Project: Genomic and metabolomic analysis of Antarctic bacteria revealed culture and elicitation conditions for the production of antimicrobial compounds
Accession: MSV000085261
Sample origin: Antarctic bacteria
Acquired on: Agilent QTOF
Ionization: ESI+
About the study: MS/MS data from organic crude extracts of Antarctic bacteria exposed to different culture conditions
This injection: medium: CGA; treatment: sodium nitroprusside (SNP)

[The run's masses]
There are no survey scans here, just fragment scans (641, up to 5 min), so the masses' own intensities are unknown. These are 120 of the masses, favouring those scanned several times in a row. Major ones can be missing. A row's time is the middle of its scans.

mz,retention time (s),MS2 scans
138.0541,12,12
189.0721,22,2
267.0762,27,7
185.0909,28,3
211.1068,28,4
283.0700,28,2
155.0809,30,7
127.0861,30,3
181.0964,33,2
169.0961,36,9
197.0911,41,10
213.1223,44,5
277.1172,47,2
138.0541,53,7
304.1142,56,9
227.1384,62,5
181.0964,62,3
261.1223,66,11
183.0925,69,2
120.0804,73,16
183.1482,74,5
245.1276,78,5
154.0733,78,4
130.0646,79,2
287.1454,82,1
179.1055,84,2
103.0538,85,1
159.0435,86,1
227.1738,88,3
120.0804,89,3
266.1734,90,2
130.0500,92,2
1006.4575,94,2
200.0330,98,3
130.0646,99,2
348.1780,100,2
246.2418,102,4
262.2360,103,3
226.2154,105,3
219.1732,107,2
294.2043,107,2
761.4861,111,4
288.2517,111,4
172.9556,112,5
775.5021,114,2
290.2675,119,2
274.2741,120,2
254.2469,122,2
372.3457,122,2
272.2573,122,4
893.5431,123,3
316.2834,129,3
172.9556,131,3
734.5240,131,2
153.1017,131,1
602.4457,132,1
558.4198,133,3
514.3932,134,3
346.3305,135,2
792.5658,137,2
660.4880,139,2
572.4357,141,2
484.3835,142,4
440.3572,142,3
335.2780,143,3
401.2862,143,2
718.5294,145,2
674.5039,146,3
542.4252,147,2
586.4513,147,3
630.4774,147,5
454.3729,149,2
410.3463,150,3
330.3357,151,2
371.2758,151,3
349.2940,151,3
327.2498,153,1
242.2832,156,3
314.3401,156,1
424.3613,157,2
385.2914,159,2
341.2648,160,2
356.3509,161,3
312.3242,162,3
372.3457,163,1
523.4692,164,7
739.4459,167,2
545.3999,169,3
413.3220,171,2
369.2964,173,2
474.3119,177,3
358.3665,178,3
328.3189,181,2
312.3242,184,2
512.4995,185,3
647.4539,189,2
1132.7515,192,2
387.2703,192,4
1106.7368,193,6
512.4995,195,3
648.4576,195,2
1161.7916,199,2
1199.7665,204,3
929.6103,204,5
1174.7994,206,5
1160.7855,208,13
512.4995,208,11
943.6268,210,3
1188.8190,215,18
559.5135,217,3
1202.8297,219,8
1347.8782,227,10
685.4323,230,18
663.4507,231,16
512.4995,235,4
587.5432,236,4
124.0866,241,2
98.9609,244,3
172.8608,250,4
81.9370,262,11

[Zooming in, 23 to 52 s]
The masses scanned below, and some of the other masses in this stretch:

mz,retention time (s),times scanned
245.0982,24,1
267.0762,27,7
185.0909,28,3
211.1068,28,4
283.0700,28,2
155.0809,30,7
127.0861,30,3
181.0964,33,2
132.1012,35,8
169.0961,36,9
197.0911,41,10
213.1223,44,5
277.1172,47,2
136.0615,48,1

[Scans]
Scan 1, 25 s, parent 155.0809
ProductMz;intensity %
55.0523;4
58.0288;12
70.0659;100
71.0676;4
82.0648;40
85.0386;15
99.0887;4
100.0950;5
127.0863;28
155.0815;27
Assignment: Likely Cyclo-prolylglycine, O=C1NCC(=O)N2CCCC12 or a close isomer (C7H10N2O2, [M+H]+). (p = 0.87). Likely class: Carboxylic acids and derivatives.
Peak assignments:
- m/z 155.0815 C7H11N2O2+ (precursor)
- m/z 127.0863 C6H11N2O+
- m/z 85.0386 C3H5N2O+
- m/z 82.0648 C5H8N+
- m/z 70.0659 C4H8N+
- m/z 58.0288 C2H4NO+

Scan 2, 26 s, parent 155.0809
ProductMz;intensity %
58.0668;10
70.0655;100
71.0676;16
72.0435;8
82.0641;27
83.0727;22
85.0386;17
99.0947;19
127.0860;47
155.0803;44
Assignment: Likely Cyclo-prolylglycine, O=C1NCC(=O)N2CCCC12 or a close isomer (C7H10N2O2, [M+H]+). (p = 0.87). Likely class: Carboxylic acids and derivatives.
Peak assignments:
- m/z 155.0803 C7H11N2O2+ (precursor)
- m/z 127.0860 C6H11N2O+
- m/z 85.0386 C3H5N2O+
- m/z 82.0641 C5H8N+
- m/z 72.0435 C3H6NO+
- m/z 70.0655 C4H8N+

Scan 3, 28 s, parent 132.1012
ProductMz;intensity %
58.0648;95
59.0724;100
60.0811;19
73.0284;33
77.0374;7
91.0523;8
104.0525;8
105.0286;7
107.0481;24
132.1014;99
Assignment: C6H14NO2+; most likely C6H13NO2 as [M+H]+. No structure assigned. (p = 0.89).
Peak assignments:
- m/z 132.1014 C6H14NO2+ (precursor)
- m/z 73.0284 C3H5O2+
- m/z 60.0811 C3H10N+
- m/z 58.0648 C3H8N+
Structure candidates for C6H13NO2 [M+H]+, most likely first:
- Beta-alanine betaine, C[N+](C)(C)CCC(=O)[O-], p=55%
- other, p=45%

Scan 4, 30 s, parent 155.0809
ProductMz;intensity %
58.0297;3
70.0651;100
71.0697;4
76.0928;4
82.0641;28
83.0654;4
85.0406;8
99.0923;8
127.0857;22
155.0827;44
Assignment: Likely Cyclo-prolylglycine, O=C1NCC(=O)N2CCCC12 or a close isomer (C7H10N2O2, [M+H]+). (p = 0.89). Likely class: Carboxylic acids and derivatives.
Peak assignments:
- m/z 155.0827 C7H11N2O2+ (precursor)
- m/z 127.0857 C6H11N2O+
- m/z 99.0923 C5H11N2+
- m/z 85.0406 C3H5N2O+
- m/z 82.0641 C5H8N+
- m/z 70.0651 C4H8N+

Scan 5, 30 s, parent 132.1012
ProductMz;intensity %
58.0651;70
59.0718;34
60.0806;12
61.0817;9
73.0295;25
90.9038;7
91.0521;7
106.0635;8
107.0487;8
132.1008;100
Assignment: Ion formula C6H14NO2+; adduct and structure open. This scan alone may not settle the call. (p = 0.98).
Peak assignments:
- m/z 132.1008 C6H14NO2+ (precursor)
- m/z 73.0295 C3H5O2+
- m/z 60.0806 C3H10N+
- m/z 58.0651 C3H8N+
Structure candidates, most likely first:
- (2-hydroxy-3-oxopropyl)-trimethylazanium, C[N+](C)(C)CC(O)C=O as [M]+, p=17%
- Beta-alanine betaine, C[N+](C)(C)CCC(=O)[O-] as [M+H]+, p=13%
- other, p=70%

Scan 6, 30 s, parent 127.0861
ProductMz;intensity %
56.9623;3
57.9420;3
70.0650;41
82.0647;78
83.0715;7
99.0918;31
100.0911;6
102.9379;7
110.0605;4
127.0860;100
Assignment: Ion formula C6H11N2O+; adduct and structure open. Possibly formed in the source. (p = 1.00).
Peak assignments:
- m/z 127.0860 C6H11N2O+ (precursor)
- m/z 110.0605 C6H8NO+
- m/z 99.0918 C5H11N2+
- m/z 82.0647 C5H8N+
- m/z 70.0650 C4H8N+

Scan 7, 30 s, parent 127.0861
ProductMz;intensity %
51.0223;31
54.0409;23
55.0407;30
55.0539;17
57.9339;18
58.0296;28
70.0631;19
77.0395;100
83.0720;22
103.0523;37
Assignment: Ion formula C6H11N2O+; adduct and structure open. Possibly formed in the source.

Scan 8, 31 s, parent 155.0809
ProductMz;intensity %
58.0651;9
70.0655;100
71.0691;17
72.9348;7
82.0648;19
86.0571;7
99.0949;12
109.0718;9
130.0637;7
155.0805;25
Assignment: C7H11N2O2+; most likely C7H10N2O2 as [M+H]+. No structure assigned. (p = 0.93). Likely class: Carboxylic acids and derivatives. This scan alone may not settle the call.
Peak assignments:
- m/z 155.0805 C7H11N2O2+ (precursor)
- m/z 82.0648 C5H8N+
- m/z 70.0655 C4H8N+
- m/z 58.0651 C3H8N+
Structure candidates for C7H10N2O2 [M+H]+, most likely first:
- Cyclo-prolylglycine, O=C1NCC(=O)N2CCCC12, p=35%
- 3-prop-2-enylpiperazine-2,5-dione, C=CCC1NC(=O)CNC1=O, p=13%
- 3-propan-2-ylidenepiperazine-2,5-dione, CC(C)=C1NC(=O)CNC1=O, p=6%
- 6,7,8,8a-tetrahydro-4H-pyrrolo[1,2-a]pyrazine-1,3-dione, O=C1CN2CCCC2C(=O)N1, p=3%
- other, p=43%

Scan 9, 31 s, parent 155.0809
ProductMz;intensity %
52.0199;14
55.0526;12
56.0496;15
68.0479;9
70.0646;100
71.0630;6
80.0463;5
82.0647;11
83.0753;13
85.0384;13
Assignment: C7H11N2O2+; most likely C7H10N2O2 as [M+H]+. No structure assigned. (p = 0.95). Likely class: Carboxylic acids and derivatives.
Peak assignments:
- m/z 85.0384 C3H5N2O+
- m/z 82.0647 C5H8N+
- m/z 70.0646 C4H8N+
- m/z 68.0479 C4H6N+
- m/z 56.0496 C3H6N+
- m/z 55.0526 C4H7+
Structure candidates for C7H10N2O2 [M+H]+, most likely first:
- Cyclo-prolylglycine, O=C1NCC(=O)N2CCCC12, p=36%
- 3-prop-2-enylpiperazine-2,5-dione, C=CCC1NC(=O)CNC1=O, p=15%
- 3-propan-2-ylidenepiperazine-2,5-dione, CC(C)=C1NC(=O)CNC1=O, p=6%
- 6,7,8,8a-tetrahydro-4H-pyrrolo[1,2-a]pyrazine-1,3-dione, O=C1CN2CCCC2C(=O)N1, p=3%
- other, p=40%

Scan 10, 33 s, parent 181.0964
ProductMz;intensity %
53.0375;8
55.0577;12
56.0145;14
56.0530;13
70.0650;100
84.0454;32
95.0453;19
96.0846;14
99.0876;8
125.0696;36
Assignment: Best ion formula, uncertain: C9H13N2O2+. (p = 0.66).
Peak assignments:
- m/z 125.0696 C6H9N2O+
- m/z 84.0454 C4H6NO+
- m/z 70.0650 C4H8N+
- m/z 56.0145 C2H2NO+
- m/z 53.0375 C4H5+

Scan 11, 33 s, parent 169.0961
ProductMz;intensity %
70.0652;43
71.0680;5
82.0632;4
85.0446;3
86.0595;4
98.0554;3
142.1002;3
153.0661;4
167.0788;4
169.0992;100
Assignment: Ranked ion formulas (unconfirmed): C8H13N2O2+ 0.25. Fragments with one fitting formula: 86.0595 C4H8NO+, 70.0652 C4H8N+.

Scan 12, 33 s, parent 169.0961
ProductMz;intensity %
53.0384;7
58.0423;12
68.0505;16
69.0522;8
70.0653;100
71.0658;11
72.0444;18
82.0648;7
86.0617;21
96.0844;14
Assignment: Tentatively Cyclo(-Ala-Pro), CC1N=C(O)C2CCCN2C1=O (C8H12N2O2, [M+H]+). (p = 0.70).
Peak assignments:
- m/z 82.0648 C5H8N+
- m/z 72.0444 C3H6NO+
- m/z 70.0653 C4H8N+
- m/z 68.0505 C4H6N+
- m/z 53.0384 C4H5+
Structure candidates for C8H12N2O2 [M+H]+, most likely first:
- Cyclo(-Ala-Pro), CC1N=C(O)C2CCCN2C1=O, p=70%
- other, p=30%

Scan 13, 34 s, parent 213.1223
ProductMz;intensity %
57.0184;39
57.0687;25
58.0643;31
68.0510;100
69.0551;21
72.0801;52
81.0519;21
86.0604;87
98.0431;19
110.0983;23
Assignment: C10H17N2O3+; most likely C10H16N2O3 as [M+H]+. No structure assigned. (p = 0.80).
Peak assignments:
- m/z 86.0604 C4H8NO+
- m/z 72.0801 C4H10N+
- m/z 58.0643 C3H8N+
- m/z 57.0687 C4H9+

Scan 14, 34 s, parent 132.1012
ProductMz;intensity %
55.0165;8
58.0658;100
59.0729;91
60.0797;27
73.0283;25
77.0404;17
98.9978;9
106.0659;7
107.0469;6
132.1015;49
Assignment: C6H14NO2+; most likely C6H13NO2 as [M+H]+. No structure assigned. (p = 0.89).
Peak assignments:
- m/z 132.1015 C6H14NO2+ (precursor)
- m/z 73.0283 C3H5O2+
- m/z 60.0797 C3H10N+
- m/z 58.0658 C3H8N+
- m/z 55.0165 C3H3O+
Structure candidates for C6H13NO2 [M+H]+, most likely first:
- Beta-alanine betaine, C[N+](C)(C)CCC(=O)[O-], p=55%
- other, p=45%

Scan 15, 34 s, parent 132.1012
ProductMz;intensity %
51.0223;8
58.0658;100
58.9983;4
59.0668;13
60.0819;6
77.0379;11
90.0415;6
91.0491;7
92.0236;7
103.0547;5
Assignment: Ion formula C6H14NO2+; adduct and structure open. This scan alone may not settle the call. (p = 0.98).
Peak assignments:
- m/z 60.0819 C3H10N+
- m/z 58.0658 C3H8N+
- m/z 51.0223 C4H3+
Structure candidates, most likely first:
- Alanine betaine, CC(C(=O)[O-])[N+](C)(C)C as [M+H]+, p=30%
- (2-methoxy-2-oxoethyl)-trimethylazanium, COC(=O)C[N+](C)(C)C as [M]+, p=6%
- Beta-alanine betaine, C[N+](C)(C)CCC(=O)[O-] as [M+H]+, p=4%
- (3-hydroxy-2-oxopropyl)-trimethylazanium, C[N+](C)(C)CC(=O)CO as [M]+, p=3%
- other, p=57%

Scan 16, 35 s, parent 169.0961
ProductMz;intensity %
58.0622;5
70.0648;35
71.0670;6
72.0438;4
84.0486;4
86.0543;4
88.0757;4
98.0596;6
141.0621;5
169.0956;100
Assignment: C8H13N2O2+; most likely C8H12N2O2 as [M+H]+. No structure assigned. (p = 0.93).
Peak assignments:
- m/z 169.0956 C8H13N2O2+ (precursor)
- m/z 98.0596 C5H8NO+
- m/z 88.0757 C4H10NO+
- m/z 72.0438 C3H6NO+
- m/z 70.0648 C4H8N+

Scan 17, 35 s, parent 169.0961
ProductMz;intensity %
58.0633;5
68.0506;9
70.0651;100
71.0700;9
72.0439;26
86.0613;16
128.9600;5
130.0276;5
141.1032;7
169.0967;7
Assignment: Likely Cyclo(-Ala-Pro), CC1N=C(O)C2CCCN2C1=O (C8H12N2O2, [M+H]+). (p = 0.70).
Peak assignments:
- m/z 169.0967 C8H13N2O2+ (precursor)
- m/z 141.1032 C7H13N2O+
- m/z 86.0613 C4H8NO+
- m/z 72.0439 C3H6NO+
- m/z 70.0651 C4H8N+ pyrrolinium (proline/pyrrolidine immonium)
- m/z 68.0506 C4H6N+
- m/z 58.0633 C3H8N+
Structure candidates for C8H12N2O2 [M+H]+, most likely first:
- Cyclo(-Ala-Pro), CC1N=C(O)C2CCCN2C1=O, p=70%
- other, p=30%

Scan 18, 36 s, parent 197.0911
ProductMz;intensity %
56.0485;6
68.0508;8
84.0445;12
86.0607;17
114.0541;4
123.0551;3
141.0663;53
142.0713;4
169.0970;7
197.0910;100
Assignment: Ion formula C9H13N2O3+; adduct and structure open. (p = 0.99).
Peak assignments:
- m/z 197.0910 C9H13N2O3+ (precursor)
- m/z 169.0970 C8H13N2O2+
- m/z 141.0663 C6H9N2O2+
- m/z 123.0551 C6H7N2O+
- m/z 114.0541 C5H8NO2+
- m/z 86.0607 C4H8NO+
- m/z 84.0445 C4H6NO+
- m/z 68.0508 C4H6N+
- m/z 56.0485 C3H6N+
Structure candidates, most likely first:
- CC=C1NC(=O)C2CC(O)CN2C1=O as [M+H]+ (in silico), p=11%
- O=C1NC(CCO)C(=O)N2CC(O)CC12 as [M+H-H2O]+, p=5%
- other, p=84%

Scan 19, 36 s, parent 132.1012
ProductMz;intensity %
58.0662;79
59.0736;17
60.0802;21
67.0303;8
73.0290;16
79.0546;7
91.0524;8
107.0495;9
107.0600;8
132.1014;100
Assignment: Ion formula C6H14NO2+; adduct and structure open. This scan alone may not settle the call. (p = 0.97).
Peak assignments:
- m/z 132.1014 C6H14NO2+ (precursor)
- m/z 79.0546 C6H7+
- m/z 73.0290 C3H5O2+
- m/z 60.0802 C3H10N+
- m/z 58.0662 C3H8N+
Structure candidates, most likely first:
- (2-hydroxy-3-oxopropyl)-trimethylazanium, C[N+](C)(C)CC(O)C=O as [M]+, p=16%
- Beta-alanine betaine, C[N+](C)(C)CCC(=O)[O-] as [M+H]+, p=7%
- other, p=77%

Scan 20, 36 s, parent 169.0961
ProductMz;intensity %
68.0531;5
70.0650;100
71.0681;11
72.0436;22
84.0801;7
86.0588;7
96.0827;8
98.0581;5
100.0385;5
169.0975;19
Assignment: Ion formula C8H13N2O2+; adduct and structure open. (p = 1.00).
Peak assignments:
- m/z 169.0975 C8H13N2O2+ (precursor)
- m/z 100.0385 C4H6NO2+
- m/z 98.0581 C5H8NO+
- m/z 86.0588 C4H8NO+
- m/z 84.0801 C5H10N+
- m/z 72.0436 C3H6NO+
- m/z 70.0650 C4H8N+

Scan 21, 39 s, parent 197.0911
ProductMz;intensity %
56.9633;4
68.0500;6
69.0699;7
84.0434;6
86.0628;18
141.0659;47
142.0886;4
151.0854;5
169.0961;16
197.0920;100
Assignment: Ion formula C9H13N2O3+; adduct and structure open. (p = 0.99).
Peak assignments:
- m/z 197.0920 C9H13N2O3+ (precursor)
- m/z 169.0961 C8H13N2O2+
- m/z 151.0854 C8H11N2O+
- m/z 141.0659 C6H9N2O2+
- m/z 84.0434 C4H6NO+
- m/z 69.0699 C5H9+
- m/z 68.0500 C4H6N+

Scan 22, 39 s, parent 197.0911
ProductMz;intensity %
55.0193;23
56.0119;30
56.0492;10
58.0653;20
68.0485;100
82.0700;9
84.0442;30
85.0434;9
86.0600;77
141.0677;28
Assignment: C9H13N2O3+; most likely C9H12N2O3 as [M+H]+. No structure assigned. (p = 0.89).
Peak assignments:
- m/z 86.0600 C4H8NO+
- m/z 84.0442 C4H6NO+
- m/z 68.0485 C4H6N+
- m/z 58.0653 C3H8N+
- m/z 56.0492 C3H6N+
- m/z 56.0119 C2H2NO+
- m/z 55.0193 C3H3O+
Structure candidates for C9H12N2O3 [M+H]+, most likely first:
- C=CCN1C(=O)N2CCCC2(O)C1=O, p=4%
- C=CCN1C(=O)C2CC(O)CN2C1=O (in silico), p=3%
- C=CC1NC(=O)C2CC(O)CN2C1=O (in silico), p=3%
- O=C1C2CC(O)CN2C(=O)N1C1CC1 (in silico), p=3%
- other, p=87%

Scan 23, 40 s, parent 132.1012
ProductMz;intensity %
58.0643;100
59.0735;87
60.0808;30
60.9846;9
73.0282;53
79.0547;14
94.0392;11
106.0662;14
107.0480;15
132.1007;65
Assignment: C6H14NO2+; most likely C6H13NO2 as [M+H]+. No structure assigned. (p = 0.88).
Peak assignments:
- m/z 132.1007 C6H14NO2+ (precursor)
- m/z 79.0547 C6H7+
- m/z 73.0282 C3H5O2+
- m/z 60.0808 C3H10N+
- m/z 58.0643 C3H8N+
Structure candidates for C6H13NO2 [M+H]+, most likely first:
- Beta-alanine betaine, C[N+](C)(C)CCC(=O)[O-], p=55%
- other, p=45%

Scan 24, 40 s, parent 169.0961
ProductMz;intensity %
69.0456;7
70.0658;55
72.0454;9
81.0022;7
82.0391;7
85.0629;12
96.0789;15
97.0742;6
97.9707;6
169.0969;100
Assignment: C8H13N2O2+; most likely C8H12N2O2 as [M+H]+. No structure assigned. (p = 0.82).
Peak assignments:
- m/z 169.0969 C8H13N2O2+ (precursor)
- m/z 97.0742 C5H9N2+
- m/z 96.0789 C6H10N+
- m/z 85.0629 C5H9O+
- m/z 72.0454 C3H6NO+
- m/z 70.0658 C4H8N+
- m/z 69.0456 C3H5N2+
Structure candidates for C8H12N2O2 [M+H]+, most likely first:
- Cyclo(-Ala-Pro), CC1N=C(O)C2CCCN2C1=O, p=11%
- other, p=89%

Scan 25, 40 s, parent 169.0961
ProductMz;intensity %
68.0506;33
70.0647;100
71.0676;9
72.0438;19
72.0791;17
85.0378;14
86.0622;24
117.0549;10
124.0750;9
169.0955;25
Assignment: C8H13N2O2+; most likely C8H12N2O2 as [M+H]+. No structure assigned. (p = 0.87).
Peak assignments:
- m/z 169.0955 C8H13N2O2+ (precursor)
- m/z 124.0750 C7H10NO+
- m/z 85.0378 C3H5N2O+
- m/z 72.0791 C4H10N+
- m/z 72.0438 C3H6NO+
- m/z 70.0647 C4H8N+
- m/z 68.0506 C4H6N+
Structure candidates, most likely first:
- Cyclo(-Ala-Pro), CC1N=C(O)C2CCCN2C1=O as [M+H]+, p=21%
- Alanyl-proline, CC(N)C(=O)N1CCCC1C(=O)O as [M+H-H2O]+, p=4%
- other, p=75%

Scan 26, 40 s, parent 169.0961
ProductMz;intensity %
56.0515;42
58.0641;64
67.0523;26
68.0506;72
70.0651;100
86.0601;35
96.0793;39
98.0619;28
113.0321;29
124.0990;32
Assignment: C8H13N2O2+; most likely C8H12N2O2 as [M+H]+. No structure assigned. (p = 0.86).
Peak assignments:
- m/z 96.0793 C6H10N+
- m/z 86.0601 C4H8NO+
- m/z 70.0651 C4H8N+
- m/z 68.0506 C4H6N+
- m/z 58.0641 C3H8N+
Structure candidates for C8H12N2O2 [M+H]+, most likely first:
- O=C1NCC2(CN3CCC2C3)O1, p=12%
- Cyclo(-Ala-Pro), CC1N=C(O)C2CCCN2C1=O, p=12%
- CCN1C(=O)CN2C(=O)CCC12, p=7%
- other, p=69%

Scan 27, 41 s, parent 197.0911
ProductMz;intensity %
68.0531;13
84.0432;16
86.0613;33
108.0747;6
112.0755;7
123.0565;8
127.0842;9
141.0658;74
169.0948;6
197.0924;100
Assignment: Ion formula C9H13N2O3+; adduct and structure open. (p = 0.99).
Peak assignments:
- m/z 197.0924 C9H13N2O3+ (precursor)
- m/z 141.0658 C6H9N2O2+
- m/z 123.0565 C6H7N2O+
- m/z 112.0755 C6H10NO+
- m/z 86.0613 C4H8NO+
- m/z 84.0432 C4H6NO+
Structure candidates, most likely first:
- CC=C1NC(=O)C2CC(O)CN2C1=O as [M+H]+ (in silico), p=11%
- O=C1NC(CCO)C(=O)N2CC(O)CC12 as [M+H-H2O]+, p=5%
- other, p=84%

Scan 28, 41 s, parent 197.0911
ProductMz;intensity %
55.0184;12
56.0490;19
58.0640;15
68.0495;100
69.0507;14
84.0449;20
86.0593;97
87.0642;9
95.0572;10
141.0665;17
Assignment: C9H13N2O3+; most likely C9H12N2O3 as [M+H]+. No structure assigned. (p = 0.89).
Peak assignments:
- m/z 141.0665 C6H9N2O2+
- m/z 86.0593 C4H8NO+
- m/z 84.0449 C4H6NO+
- m/z 68.0495 C4H6N+
- m/z 58.0640 C3H8N+
- m/z 56.0490 C3H6N+
- m/z 55.0184 C3H3O+
Structure candidates for C9H12N2O3 [M+H]+, most likely first:
- C=CCN1C(=O)N2CCCC2(O)C1=O, p=4%
- C=CCN1C(=O)C2CC(O)CN2C1=O (in silico), p=3%
- C=CC1NC(=O)C2CC(O)CN2C1=O (in silico), p=3%
- O=C1C2CC(O)CN2C(=O)N1C1CC1 (in silico), p=3%
- other, p=87%

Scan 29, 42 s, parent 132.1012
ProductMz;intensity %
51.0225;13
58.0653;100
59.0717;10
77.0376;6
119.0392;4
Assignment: C6H14NO2+; most likely C6H13NO2 as [M+H]+. No structure assigned. (p = 0.73).
Peak assignments:
- m/z 58.0653 C3H8N+
- m/z 51.0225 C4H3+
Structure candidates, most likely first:
- Alanine betaine, CC(C(=O)[O-])[N+](C)(C)C as [M+H]+, p=29%
- (2-methoxy-2-oxoethyl)-trimethylazanium, COC(=O)C[N+](C)(C)C as [M]+, p=7%
- Beta-alanine betaine, C[N+](C)(C)CCC(=O)[O-] as [M+H]+, p=4%
- (3-hydroxy-2-oxopropyl)-trimethylazanium, C[N+](C)(C)CC(=O)CO as [M]+, p=4%
- other, p=56%

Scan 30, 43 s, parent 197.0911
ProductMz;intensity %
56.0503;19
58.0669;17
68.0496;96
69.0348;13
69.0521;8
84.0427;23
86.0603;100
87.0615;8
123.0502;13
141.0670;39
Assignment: C9H13N2O3+; most likely C9H12N2O3 as [M+H]+. No structure assigned. (p = 0.88).
Peak assignments:
- m/z 141.0670 C6H9N2O2+
- m/z 86.0603 C4H8NO+
- m/z 84.0427 C4H6NO+
- m/z 69.0348 C4H5O+
- m/z 68.0496 C4H6N+
- m/z 56.0503 C3H6N+
Structure candidates for C9H12N2O3 [M+H]+, most likely first:
- C=CCN1C(=O)N2CCCC2(O)C1=O, p=4%
- C=CCN1C(=O)C2CC(O)CN2C1=O (in silico), p=3%
- C=CC1NC(=O)C2CC(O)CN2C1=O (in silico), p=3%
- O=C1C2CC(O)CN2C(=O)N1C1CC1 (in silico), p=3%
- other, p=87%

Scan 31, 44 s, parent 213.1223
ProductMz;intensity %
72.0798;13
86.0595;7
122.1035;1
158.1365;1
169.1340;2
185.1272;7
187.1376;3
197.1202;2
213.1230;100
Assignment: C10H17N2O3+; most likely C10H16N2O3 as [M+H]+. No structure assigned. (p = 0.81). Likely class: Carboxylic acids and derivatives.
Peak assignments:
- m/z 213.1230 C10H17N2O3+ (precursor)
- m/z 185.1272 C9H17N2O2+
- m/z 169.1340 C9H17N2O+
- m/z 86.0595 C4H8NO+
- m/z 72.0798 C4H10N+
Structure candidates for C10H16N2O3 [M+H]+, most likely first:
- CC(C)C1NC(=O)C2CC(O)CN2C1=O, p=34%
- CC(C)C1NC(=O)C2C(O)CCN2C1=O, p=10%
- CC(C)C1N=C(O)C2CCC(O)N2C1=O (in silico), p=8%
- other, p=48%

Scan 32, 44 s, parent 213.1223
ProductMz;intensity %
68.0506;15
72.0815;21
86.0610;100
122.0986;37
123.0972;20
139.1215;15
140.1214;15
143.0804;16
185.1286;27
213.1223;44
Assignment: C10H17N2O3+; most likely C10H16N2O3 as [M+H]+. No structure assigned. (p = 0.73). Likely class: Carboxylic acids and derivatives. This scan alone may not settle the call.
Peak assignments:
- m/z 213.1223 C10H17N2O3+ (precursor)
- m/z 185.1286 C9H17N2O2+
- m/z 143.0804 C6H11N2O2+
- m/z 139.1215 C8H15N2+
- m/z 86.0610 C4H8NO+
- m/z 72.0815 C4H10N+
- m/z 68.0506 C4H6N+

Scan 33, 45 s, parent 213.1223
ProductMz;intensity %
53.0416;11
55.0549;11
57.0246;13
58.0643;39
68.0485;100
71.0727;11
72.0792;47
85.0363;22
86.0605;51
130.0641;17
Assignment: C10H17N2O3+; most likely C10H16N2O3 as [M+H]+. No structure assigned. (p = 0.94). Likely class: Carboxylic acids and derivatives.
Peak assignments:
- m/z 130.0641 C9H8N+
- m/z 86.0605 C4H8NO+
- m/z 72.0792 C4H10N+
- m/z 68.0485 C4H6N+
- m/z 58.0643 C3H8N+
- m/z 55.0549 C4H7+
Structure candidates for C10H16N2O3 [M+H]+, most likely first:
- CC(C)C1NC(=O)C2CC(O)CN2C1=O, p=49%
- CC(C)C1NC(=O)C2C(O)CCN2C1=O, p=10%
- other, p=41%

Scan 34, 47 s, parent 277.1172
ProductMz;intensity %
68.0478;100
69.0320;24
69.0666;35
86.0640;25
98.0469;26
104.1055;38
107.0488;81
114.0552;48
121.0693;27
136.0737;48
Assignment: C14H17N2O4+; most likely C14H16N2O4 as [M+H]+. No structure assigned. (p = 0.77).
Peak assignments:
- m/z 136.0737 C8H10NO+
- m/z 114.0552 C5H8NO2+
- m/z 107.0488 C7H7O+
- m/z 69.0320 C4H5O+
- m/z 68.0478 C4H6N+
Structure candidates, most likely first:
- cyclo(3-Hydroxy-Pro-Tyr), O=C1NC(Cc2ccc(O)cc2)C(=O)N2CC(O)CC12 as [M+H]+, p=13%
- YHP dipeptide, NC(Cc1ccc(O)cc1)C(=O)N1CC(O)CC1C(=O)O as [M+H-H2O]+, p=3%
- other, p=84%

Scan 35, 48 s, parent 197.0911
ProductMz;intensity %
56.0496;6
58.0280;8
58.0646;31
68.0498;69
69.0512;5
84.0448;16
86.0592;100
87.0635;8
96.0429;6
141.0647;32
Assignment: C9H13N2O3+; most likely C9H12N2O3 as [M+H]+. No structure assigned. (p = 0.90).
Peak assignments:
- m/z 141.0647 C6H9N2O2+
- m/z 96.0429 C5H6NO+
- m/z 86.0592 C4H8NO+
- m/z 84.0448 C4H6NO+
- m/z 68.0498 C4H6N+
- m/z 58.0646 C3H8N+
- m/z 58.0280 C2H4NO+
- m/z 56.0496 C3H6N+
Structure candidates for C9H12N2O3 [M+H]+, most likely first:
- C=CCN1C(=O)N2CCCC2(O)C1=O, p=4%
- C=CCN1C(=O)C2CC(O)CN2C1=O (in silico), p=3%
- C=CC1NC(=O)C2CC(O)CN2C1=O (in silico), p=3%
- O=C1C2CC(O)CN2C(=O)N1C1CC1 (in silico), p=3%
- other, p=87%

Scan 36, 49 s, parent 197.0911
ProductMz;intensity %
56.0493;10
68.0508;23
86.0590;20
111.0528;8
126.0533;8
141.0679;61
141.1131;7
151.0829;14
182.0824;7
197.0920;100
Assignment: Ion formula C9H13N2O3+; adduct and structure open. This scan alone may not settle the call.

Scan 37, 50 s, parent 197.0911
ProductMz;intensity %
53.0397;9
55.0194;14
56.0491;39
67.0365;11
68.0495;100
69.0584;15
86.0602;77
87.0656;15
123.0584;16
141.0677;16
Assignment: Ion formula C9H13N2O3+; adduct and structure open. This scan alone may not settle the call. (p = 0.97).
Peak assignments:
- m/z 86.0602 C4H8NO+
- m/z 68.0495 C4H6N+
- m/z 56.0491 C3H6N+
- m/z 53.0397 C4H5+
Structure candidates, most likely first:
- CC=C1NC(=O)C2CC(O)CN2C1=O as [M+H]+ (in silico), p=10%
- O=C1NC(CCO)C(=O)N2CC(O)CC12 as [M+H-H2O]+, p=5%
- other, p=85%

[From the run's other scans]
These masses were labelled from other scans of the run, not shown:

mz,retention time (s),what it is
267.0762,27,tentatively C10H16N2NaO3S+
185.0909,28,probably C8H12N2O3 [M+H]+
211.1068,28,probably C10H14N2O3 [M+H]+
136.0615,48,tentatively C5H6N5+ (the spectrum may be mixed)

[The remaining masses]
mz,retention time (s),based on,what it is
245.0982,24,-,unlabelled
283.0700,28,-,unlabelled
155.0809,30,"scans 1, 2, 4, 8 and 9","likely Cyclo-prolylglycine or an isomer, C7H10N2O2 [M+H]+"
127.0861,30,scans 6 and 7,C6H11N2O+
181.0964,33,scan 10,tentatively C9H13N2O2+
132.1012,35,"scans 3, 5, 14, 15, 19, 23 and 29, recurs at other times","probably C6H13NO2 [M+H]+ (perhaps background, or a peak's tail)"
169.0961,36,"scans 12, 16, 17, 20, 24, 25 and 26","likely Cyclo(-Ala-Pro), C8H12N2O2 [M+H]+"
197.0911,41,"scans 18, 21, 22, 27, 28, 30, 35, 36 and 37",probably C9H12N2O3 [M+H]+
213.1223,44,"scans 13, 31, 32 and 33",probably C10H16N2O3 [M+H]+
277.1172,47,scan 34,probably C14H16N2O4 [M+H]+